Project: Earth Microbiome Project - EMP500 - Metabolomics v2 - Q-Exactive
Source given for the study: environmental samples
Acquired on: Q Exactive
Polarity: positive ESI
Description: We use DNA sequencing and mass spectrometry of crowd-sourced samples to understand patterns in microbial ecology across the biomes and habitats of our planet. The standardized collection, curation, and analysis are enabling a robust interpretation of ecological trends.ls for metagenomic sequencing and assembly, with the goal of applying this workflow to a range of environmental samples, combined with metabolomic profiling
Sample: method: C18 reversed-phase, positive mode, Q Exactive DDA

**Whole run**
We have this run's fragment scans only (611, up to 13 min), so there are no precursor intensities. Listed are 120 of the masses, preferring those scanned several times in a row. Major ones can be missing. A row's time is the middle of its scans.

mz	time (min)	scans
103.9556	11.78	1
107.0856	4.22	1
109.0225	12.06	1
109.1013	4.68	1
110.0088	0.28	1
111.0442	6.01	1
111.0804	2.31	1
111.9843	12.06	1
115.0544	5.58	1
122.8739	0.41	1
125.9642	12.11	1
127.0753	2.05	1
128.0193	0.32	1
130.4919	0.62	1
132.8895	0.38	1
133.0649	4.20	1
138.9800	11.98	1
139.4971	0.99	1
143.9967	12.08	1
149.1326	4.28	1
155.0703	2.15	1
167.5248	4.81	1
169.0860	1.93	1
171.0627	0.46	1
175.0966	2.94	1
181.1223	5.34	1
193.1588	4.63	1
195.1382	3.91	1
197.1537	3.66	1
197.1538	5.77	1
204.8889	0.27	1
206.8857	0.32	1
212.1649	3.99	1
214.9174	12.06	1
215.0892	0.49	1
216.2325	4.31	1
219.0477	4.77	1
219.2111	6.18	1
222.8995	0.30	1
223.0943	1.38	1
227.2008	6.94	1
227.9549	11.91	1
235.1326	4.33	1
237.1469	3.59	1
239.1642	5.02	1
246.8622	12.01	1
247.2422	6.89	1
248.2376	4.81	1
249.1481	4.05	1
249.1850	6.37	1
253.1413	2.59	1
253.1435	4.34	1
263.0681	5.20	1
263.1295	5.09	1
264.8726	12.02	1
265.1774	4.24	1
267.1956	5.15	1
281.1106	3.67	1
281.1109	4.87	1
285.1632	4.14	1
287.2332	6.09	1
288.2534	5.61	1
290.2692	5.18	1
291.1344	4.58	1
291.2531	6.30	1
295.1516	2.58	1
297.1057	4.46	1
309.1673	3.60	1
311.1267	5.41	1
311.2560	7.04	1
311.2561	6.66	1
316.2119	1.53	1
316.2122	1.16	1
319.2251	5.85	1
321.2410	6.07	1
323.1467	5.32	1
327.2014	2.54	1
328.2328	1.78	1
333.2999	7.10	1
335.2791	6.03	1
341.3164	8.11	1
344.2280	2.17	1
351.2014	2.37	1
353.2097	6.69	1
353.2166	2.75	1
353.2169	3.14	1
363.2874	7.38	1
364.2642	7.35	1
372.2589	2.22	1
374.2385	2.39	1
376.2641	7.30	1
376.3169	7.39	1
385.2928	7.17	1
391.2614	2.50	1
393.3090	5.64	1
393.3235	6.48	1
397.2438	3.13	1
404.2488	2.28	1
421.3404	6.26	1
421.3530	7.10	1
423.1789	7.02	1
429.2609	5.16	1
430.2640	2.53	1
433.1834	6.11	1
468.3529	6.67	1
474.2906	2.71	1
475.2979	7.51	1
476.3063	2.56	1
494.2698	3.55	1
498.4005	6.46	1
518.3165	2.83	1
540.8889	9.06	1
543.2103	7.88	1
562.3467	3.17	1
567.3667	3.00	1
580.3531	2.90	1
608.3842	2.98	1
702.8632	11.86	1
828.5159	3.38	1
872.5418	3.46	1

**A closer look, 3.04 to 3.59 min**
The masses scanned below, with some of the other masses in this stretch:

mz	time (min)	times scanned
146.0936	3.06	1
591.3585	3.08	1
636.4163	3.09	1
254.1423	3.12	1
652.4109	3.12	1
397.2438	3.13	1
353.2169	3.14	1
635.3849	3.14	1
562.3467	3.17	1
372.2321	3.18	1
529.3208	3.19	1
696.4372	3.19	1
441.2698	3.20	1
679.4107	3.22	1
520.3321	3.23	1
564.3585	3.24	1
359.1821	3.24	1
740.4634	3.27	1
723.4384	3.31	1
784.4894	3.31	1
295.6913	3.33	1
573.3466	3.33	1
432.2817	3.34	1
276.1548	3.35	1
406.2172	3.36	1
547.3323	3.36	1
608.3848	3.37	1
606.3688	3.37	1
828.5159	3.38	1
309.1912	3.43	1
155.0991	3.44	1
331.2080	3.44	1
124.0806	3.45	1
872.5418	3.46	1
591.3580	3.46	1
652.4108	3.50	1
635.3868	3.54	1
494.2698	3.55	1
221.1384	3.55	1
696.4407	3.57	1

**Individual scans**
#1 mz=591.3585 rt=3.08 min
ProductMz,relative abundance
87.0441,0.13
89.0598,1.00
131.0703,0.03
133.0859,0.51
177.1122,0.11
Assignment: C26H54O14, seen as [M+H]+. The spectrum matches HO-PEG13-OH, OCCOCCOCCOCCOCCOCCOCCOCCOCCOCCOCCOCCOCCO (MSI level 2).
Peak formulas, by exact mass: 87.0441: C4H7O2+; 89.0598: C4H9O2+; 131.0703: C6H11O3+; 133.0859: C6H13O3+; 177.1122: C8H17O4+

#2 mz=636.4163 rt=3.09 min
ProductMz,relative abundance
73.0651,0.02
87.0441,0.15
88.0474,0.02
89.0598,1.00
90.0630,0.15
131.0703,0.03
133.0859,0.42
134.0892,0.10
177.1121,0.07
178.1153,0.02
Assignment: Likely formula C28H58O14 ([M+NH4]+, ion C28H62NO14+). Confidence 0.94. Class: Organooxygen compounds.
Ranked candidates for C28H58O14 [M+NH4]+: 19% CCOCCOCCOCCOCCOCCOCCOCCOCCOCCOCCOCCOCCOCCO; 13% OCCOCCOCCOCCOCCOCCOCCCCOCCOCCOCCOCCOCCOCCO (in silico); 68% other
Peak formulas, by exact mass: 87.0441: C4H7O2+; 89.0598: C4H9O2+; 133.0859: C6H13O3+; 177.1121: C8H17O4+

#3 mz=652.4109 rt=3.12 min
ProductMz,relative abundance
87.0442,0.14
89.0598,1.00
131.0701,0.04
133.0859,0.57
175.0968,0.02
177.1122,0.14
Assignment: Level 3: C28H58O15 | [M+NH4]+ | HO-PEG14-OH or isomer | OCCOCCOCCOCCOCCOCCOCCOCCOCCOCCOCCOCCOCCOCCO.
Peak formulas, by exact mass: 87.0442: C4H7O2+; 89.0598: C4H9O2+; 131.0701: C6H11O3+; 133.0859: C6H13O3+; 175.0968: C8H15O4+; 177.1122: C8H17O4+

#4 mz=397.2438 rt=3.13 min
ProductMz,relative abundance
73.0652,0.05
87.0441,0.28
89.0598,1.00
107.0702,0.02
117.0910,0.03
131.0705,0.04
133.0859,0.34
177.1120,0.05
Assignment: Best ion formula, uncertain: C18H37O9+. Confidence 0.90.
Ranked candidates: 29% Nonaethylene glycol, OCCOCCOCCOCCOCCOCCOCCOCCOCCO as [M+H-H2O]+; 23% C=COCCOCCOCCOCCOCCOCCOCCOCCO as [M+H]+; 11% 1,4,7,10,13,16,19,22,25-nonaoxacycloheptacosane, C1COCCOCCOCCOCCOCCOCCOCCOCCO1 as [M+H]+; 6% CCOCCOCCOCCOCCOCCOCCOCCC(=O)OC as [M+H]+; 31% other
Peak formulas, by exact mass: 73.0652: C4H9O+; 87.0441: C4H7O2+; 89.0598: C4H9O2+; 131.0705: C6H11O3+; 133.0859: C6H13O3+; 177.1120: C8H17O4+

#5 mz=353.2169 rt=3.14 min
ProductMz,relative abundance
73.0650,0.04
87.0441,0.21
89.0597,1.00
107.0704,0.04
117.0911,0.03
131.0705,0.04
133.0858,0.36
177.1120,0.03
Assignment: The ion is C16H33O8+. Confidence 1.00.
Ranked candidates: 40% Octaethylene glycol, OCCOCCOCCOCCOCCOCCOCCOCCO as [M+H-H2O]+; 39% 1,4,7,10,13,16,19,22-octaoxacyclotetracosane, C1COCCOCCOCCOCCOCCOCCOCCO1 as [M+H]+; 21% other
Peak formulas, by exact mass: 73.0650: C4H9O+; 87.0441: C4H7O2+; 89.0597: C4H9O2+; 133.0858: C6H13O3+

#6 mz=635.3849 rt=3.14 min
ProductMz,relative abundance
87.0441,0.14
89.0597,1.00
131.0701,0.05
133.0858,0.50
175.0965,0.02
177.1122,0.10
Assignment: Elutes with scan 3, and the two masses fit one molecule, C28H58O15, as [M+NH4]+ there and [M+H]+ here. Likely HO-PEG14-OH, OCCOCCOCCOCCOCCOCCOCCOCCOCCOCCOCCOCCOCCOCCO (C28H58O15, [M+H]+). Confidence 0.83. Class: Organooxygen compounds.
Ranked candidates for C28H58O15 [M+H]+: 83% HO-PEG14-OH, OCCOCCOCCOCCOCCOCCOCCOCCOCCOCCOCCOCCOCCOCCO; 17% other
Peak formulas, by exact mass: 87.0441: C4H7O2+; 89.0597: C4H9O2+; 131.0701: C6H11O3+; 133.0858: C6H13O3+; 177.1122: C8H17O4+

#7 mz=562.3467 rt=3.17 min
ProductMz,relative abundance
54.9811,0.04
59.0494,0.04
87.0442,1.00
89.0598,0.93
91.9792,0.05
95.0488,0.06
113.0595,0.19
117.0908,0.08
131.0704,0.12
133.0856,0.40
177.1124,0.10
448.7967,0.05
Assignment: Likely formula C24H48O13 ([M+NH4]+, ion C24H52NO13+). Confidence 0.97. Class: Organooxygen compounds.
Ranked candidates for C24H48O13 [M+NH4]+: 22% CC(=O)OCCOCCOCCOCCOCCOCCOCCOCCOCCOCCOCCO (in silico); 78% other
Peak formulas, by exact mass: 59.0494: C3H7O+; 87.0442: C4H7O2+; 89.0598: C4H9O2+; 95.0488: C6H7O+; 113.0595: C6H9O2+; 117.0908: C6H13O2+; 131.0704: C6H11O3+; 133.0856: C6H13O3+; 177.1124: C8H17O4+

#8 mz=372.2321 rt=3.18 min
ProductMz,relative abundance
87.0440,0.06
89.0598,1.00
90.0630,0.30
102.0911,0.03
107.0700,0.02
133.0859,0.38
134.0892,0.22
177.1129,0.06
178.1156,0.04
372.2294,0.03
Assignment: By mass alone: 133.0859 C6H13O3+, 89.0598 C4H9O2+, 87.0440 C4H7O2+. Possible markers: 133.0859 (polyethylene glycol unit), 89.0598 (polyethylene glycol unit).

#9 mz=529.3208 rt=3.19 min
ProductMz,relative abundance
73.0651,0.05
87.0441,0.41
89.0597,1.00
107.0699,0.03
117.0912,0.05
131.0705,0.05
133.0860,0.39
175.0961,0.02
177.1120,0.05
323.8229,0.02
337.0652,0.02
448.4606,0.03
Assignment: The ion is C24H49O12+. Confidence 0.98.
Ranked candidates: 25% dodecaethylene glycol, OCCOCCOCCOCCOCCOCCOCCOCCOCCOCCOCCOCCO as [M+H-H2O]+; 23% C=COCCOCCOCCOCCOCCOCCOCCOCCOCCOCCOCCO as [M+H]+; 9% CCOCCOCCOCCOCCOCCOCCOCCOCCOCCOCCC(=O)OC as [M+H]+; 4% 18-Crown-6, C1COCCOCCOCCOCCOCCO1 as [2M+H]+; 3% C1COCCOCCOCCOCCOCCOCCOCCOCCOCCOCCOCCO1 as [M+H]+; 36% other
Peak formulas, by exact mass: 73.0651: C4H9O+; 87.0441: C4H7O2+; 89.0597: C4H9O2+; 117.0912: C6H13O2+; 131.0705: C6H11O3+; 133.0860: C6H13O3+; 177.1120: C8H17O4+

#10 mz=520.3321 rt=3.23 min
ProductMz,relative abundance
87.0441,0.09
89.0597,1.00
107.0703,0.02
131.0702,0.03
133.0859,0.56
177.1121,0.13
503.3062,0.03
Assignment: Neutral formula C22H46O12 ([M+NH4]+); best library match undecaethylene glycol, SMILES OCCOCCOCCOCCOCCOCCOCCOCCOCCOCCOCCO. Class: Organic oxygen compounds > Organooxygen compounds.
Peak formulas, by exact mass: 87.0441: C4H7O2+; 89.0597: C4H9O2+; 131.0702: C6H11O3+; 133.0859: C6H13O3+; 177.1121: C8H17O4+; 503.3062: C22H47O12+ (NH3 lost)

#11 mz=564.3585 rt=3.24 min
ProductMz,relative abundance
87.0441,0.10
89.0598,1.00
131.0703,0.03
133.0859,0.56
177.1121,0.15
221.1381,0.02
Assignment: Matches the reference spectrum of dodecaethylene glycol. Formula C24H50O13, ion [M+NH4]+, structure O(CCOCCO)CCOCCOCCOCCOCCOCCOCCOCCOCCOCCO. (Organic oxygen compounds > Organooxygen compounds).
Peak formulas, by exact mass: 87.0441: C4H7O2+; 89.0598: C4H9O2+; 131.0703: C6H11O3+; 133.0859: C6H13O3+; 177.1121: C8H17O4+; 221.1381: C10H21O5+

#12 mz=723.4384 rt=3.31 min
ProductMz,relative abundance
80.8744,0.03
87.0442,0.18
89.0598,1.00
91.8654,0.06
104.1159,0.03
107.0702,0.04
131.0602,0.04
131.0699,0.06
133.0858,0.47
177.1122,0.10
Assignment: Best structure, with high confidence: HO-PEG16-OH, OCCOCCOCCOCCOCCOCCOCCOCCOCCOCCOCCOCCOCCOCCOCCOCCO (C32H66O17, [M+H]+). Confidence 0.95. Class: Organooxygen compounds.
Ranked candidates for C32H66O17 [M+H]+: 95% HO-PEG16-OH, OCCOCCOCCOCCOCCOCCOCCOCCOCCOCCOCCOCCOCCOCCOCCOCCO; 5% other
Peak formulas, by exact mass: 87.0442: C4H7O2+; 89.0598: C4H9O2+; 131.0699: C6H11O3+; 133.0858: C6H13O3+; 177.1122: C8H17O4+

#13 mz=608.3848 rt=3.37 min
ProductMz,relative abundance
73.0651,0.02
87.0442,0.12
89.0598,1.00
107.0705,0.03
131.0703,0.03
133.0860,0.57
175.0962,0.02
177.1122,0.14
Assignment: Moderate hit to HO-PEG13-OH, OCCOCCOCCOCCOCCOCCOCCOCCOCCOCCOCCOCCOCCO; C26H54O14 as [M+NH4]+. The formula is firmer than the structure.
Peak formulas, by exact mass: 73.0651: C4H9O+; 87.0442: C4H7O2+; 89.0598: C4H9O2+; 133.0860: C6H13O3+; 177.1122: C8H17O4+

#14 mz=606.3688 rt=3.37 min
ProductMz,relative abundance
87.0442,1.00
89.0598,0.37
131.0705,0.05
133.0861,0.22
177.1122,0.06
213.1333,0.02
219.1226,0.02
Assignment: Likely formula C26H52O14 ([M+NH4]+, ion C26H56NO14+). Confidence 1.00. Class: Carboxylic acids and derivatives.
Ranked candidates for C26H52O14 [M+NH4]+: 23% CC(=O)OCCOCCOCCOCCOCCOCCOCCOCCOCCOCCOCCOCCO (in silico); 77% other
Peak formulas, by exact mass: 87.0442: C4H7O2+; 89.0598: C4H9O2+; 131.0705: C6H11O3+; 133.0861: C6H13O3+; 177.1122: C8H17O4+

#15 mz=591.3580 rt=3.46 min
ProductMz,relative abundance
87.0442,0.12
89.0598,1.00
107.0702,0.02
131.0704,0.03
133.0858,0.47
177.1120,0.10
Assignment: [M+H]+, C26H54O14, OCCOCCOCCOCCOCCOCCOCCOCCOCCOCCOCCOCCOCCO, HO-PEG13-OH [level 2].
Peak formulas, by exact mass: 87.0442: C4H7O2+; 89.0598: C4H9O2+; 131.0704: C6H11O3+; 133.0858: C6H13O3+; 177.1120: C8H17O4+

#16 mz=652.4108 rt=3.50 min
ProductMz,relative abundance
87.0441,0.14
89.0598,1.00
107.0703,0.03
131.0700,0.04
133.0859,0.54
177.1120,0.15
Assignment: Formula C28H58O15, ion [M+NH4]+. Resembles HO-PEG14-OH (O(CCOCCOCCOCCOCCO)CCOCCOCCOCCOCCOCCOCCOCCOCCO) but not peak for peak; possibly an isomer.
Peak formulas, by exact mass: 87.0441: C4H7O2+; 89.0598: C4H9O2+; 131.0700: C6H11O3+; 133.0859: C6H13O3+; 177.1120: C8H17O4+

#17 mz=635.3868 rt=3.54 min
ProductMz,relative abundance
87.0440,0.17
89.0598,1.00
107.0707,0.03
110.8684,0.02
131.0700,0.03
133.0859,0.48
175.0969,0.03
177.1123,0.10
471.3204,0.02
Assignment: Elutes with scan 16, and the two masses fit one molecule, C28H58O15, as [M+NH4]+ there and [M+H]+ here. Likely HO-PEG14-OH, OCCOCCOCCOCCOCCOCCOCCOCCOCCOCCOCCOCCOCCOCCO (C28H58O15, [M+H]+). Confidence 0.83. Class: Organooxygen compounds.
Ranked candidates for C28H58O15 [M+H]+: 83% HO-PEG14-OH, OCCOCCOCCOCCOCCOCCOCCOCCOCCOCCOCCOCCOCCOCCO; 17% other
Peak formulas, by exact mass: 87.0440: C4H7O2+; 89.0598: C4H9O2+; 133.0859: C6H13O3+; 177.1123: C8H17O4+

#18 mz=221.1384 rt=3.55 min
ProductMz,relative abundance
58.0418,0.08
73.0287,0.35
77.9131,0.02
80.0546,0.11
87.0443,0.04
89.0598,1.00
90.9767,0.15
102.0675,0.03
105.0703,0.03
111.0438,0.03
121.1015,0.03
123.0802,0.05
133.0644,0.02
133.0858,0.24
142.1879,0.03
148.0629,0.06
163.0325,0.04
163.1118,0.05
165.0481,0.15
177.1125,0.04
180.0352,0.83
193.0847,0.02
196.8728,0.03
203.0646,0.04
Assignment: Likely formula C10H20O5 ([M+H]+, ion C10H21O5+). Confidence 0.92.
Ranked candidates: 42% 15-Crown-5, C1COCCOCCOCCOCCO1 as [M+H]+; 4% pentaethylene glycol, OCCOCCOCCOCCOCCO as [M+H-H2O]+; 54% other
Peak formulas, by exact mass: 73.0287: C3H5O2+; 89.0598: C4H9O2+; 123.0802: C8H11O+; 133.0858: C6H13O3+ (C4H8O2 lost); 177.1125: C8H17O4+ (C2H4O lost)

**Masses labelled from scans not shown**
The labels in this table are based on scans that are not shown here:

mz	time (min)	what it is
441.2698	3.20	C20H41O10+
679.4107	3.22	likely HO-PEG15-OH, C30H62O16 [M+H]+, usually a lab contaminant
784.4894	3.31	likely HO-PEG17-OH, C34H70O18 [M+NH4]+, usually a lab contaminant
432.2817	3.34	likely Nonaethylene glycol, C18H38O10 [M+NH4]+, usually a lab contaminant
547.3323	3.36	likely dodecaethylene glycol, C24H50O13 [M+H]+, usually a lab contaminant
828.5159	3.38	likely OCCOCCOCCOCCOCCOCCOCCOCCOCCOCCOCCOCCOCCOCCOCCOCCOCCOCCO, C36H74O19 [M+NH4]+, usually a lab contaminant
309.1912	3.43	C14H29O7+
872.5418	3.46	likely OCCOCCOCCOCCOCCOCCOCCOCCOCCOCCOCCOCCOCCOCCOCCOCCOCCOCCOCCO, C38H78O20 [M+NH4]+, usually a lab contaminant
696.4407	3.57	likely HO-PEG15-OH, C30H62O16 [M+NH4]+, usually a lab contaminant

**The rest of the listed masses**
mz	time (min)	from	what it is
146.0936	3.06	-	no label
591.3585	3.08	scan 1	putatively HO-PEG13-OH, C26H54O14 [M+H]+, usually a lab contaminant
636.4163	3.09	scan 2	probably C28H58O14 [M+NH4]+, in a PEG-type series, so probably a contaminant
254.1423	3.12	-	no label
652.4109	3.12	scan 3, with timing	probably [M+NH4]+ of the molecule that gives 635.3849 (likely HO-PEG14-OH), usually a lab contaminant
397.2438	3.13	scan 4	tentatively C18H37O9+
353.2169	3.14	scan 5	C16H33O8+
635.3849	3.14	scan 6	likely HO-PEG14-OH, C28H58O15 [M+H]+, usually a lab contaminant
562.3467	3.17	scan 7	probably C24H48O13 [M+NH4]+
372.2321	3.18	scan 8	no label
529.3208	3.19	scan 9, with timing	probably [M+H-H2O]+ of the molecule that gives 564.3585 (putatively dodecaethylene glycol), usually a lab contaminant
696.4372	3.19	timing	probably [M+NH4]+ of the molecule that gives 679.4107 (likely HO-PEG15-OH), usually a lab contaminant
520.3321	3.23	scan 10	putatively undecaethylene glycol, C22H46O12 [M+NH4]+, usually a lab contaminant
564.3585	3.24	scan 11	putatively dodecaethylene glycol, C24H50O13 [M+NH4]+, usually a lab contaminant
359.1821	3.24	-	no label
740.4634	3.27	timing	probably [M+NH4]+ of the molecule that gives 723.4384 (HO-PEG16-OH), usually a lab contaminant
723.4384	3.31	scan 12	HO-PEG16-OH, C32H66O17 [M+H]+, usually a lab contaminant
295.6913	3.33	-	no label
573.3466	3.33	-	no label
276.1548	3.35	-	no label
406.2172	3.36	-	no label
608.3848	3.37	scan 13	tentatively HO-PEG13-OH or an isomer, C26H54O14 [M+NH4]+, usually a lab contaminant
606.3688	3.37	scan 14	probably C26H52O14 [M+NH4]+
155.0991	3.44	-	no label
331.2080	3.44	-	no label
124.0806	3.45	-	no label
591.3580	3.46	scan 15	putatively HO-PEG13-OH, C26H54O14 [M+H]+, usually a lab contaminant
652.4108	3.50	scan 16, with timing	probably [M+NH4]+ of the molecule that gives 635.3868 (likely HO-PEG14-OH), usually a lab contaminant
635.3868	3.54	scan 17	likely HO-PEG14-OH, C28H58O15 [M+H]+, usually a lab contaminant
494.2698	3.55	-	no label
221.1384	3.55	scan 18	probably C10H20O5 [M+H]+

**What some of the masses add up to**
- At 3.14 min, 2 masses probably come from one molecule, likely HO-PEG14-OH (C28H58O15), usually a lab contaminant: 635.3849 [M+H]+ and 652.4109 [M+NH4]+.
- At 3.22 min, 2 masses probably come from one molecule, likely HO-PEG15-OH (C30H62O16), usually a lab contaminant: 679.4107 [M+H]+ and 696.4372 [M+NH4]+.
- At 3.24 min, 2 masses probably come from one molecule, putatively dodecaethylene glycol (C24H50O13), usually a lab contaminant: 564.3585 [M+NH4]+ and 529.3208 [M+H-H2O]+.
- At 3.31 min, 2 masses probably come from one molecule, HO-PEG16-OH (C32H66O17), usually a lab contaminant: 723.4384 [M+H]+ and 740.4634 [M+NH4]+.
- At 3.54 min, 2 masses probably come from one molecule, likely HO-PEG14-OH (C28H58O15), usually a lab contaminant: 635.3868 [M+H]+ and 652.4108 [M+NH4]+.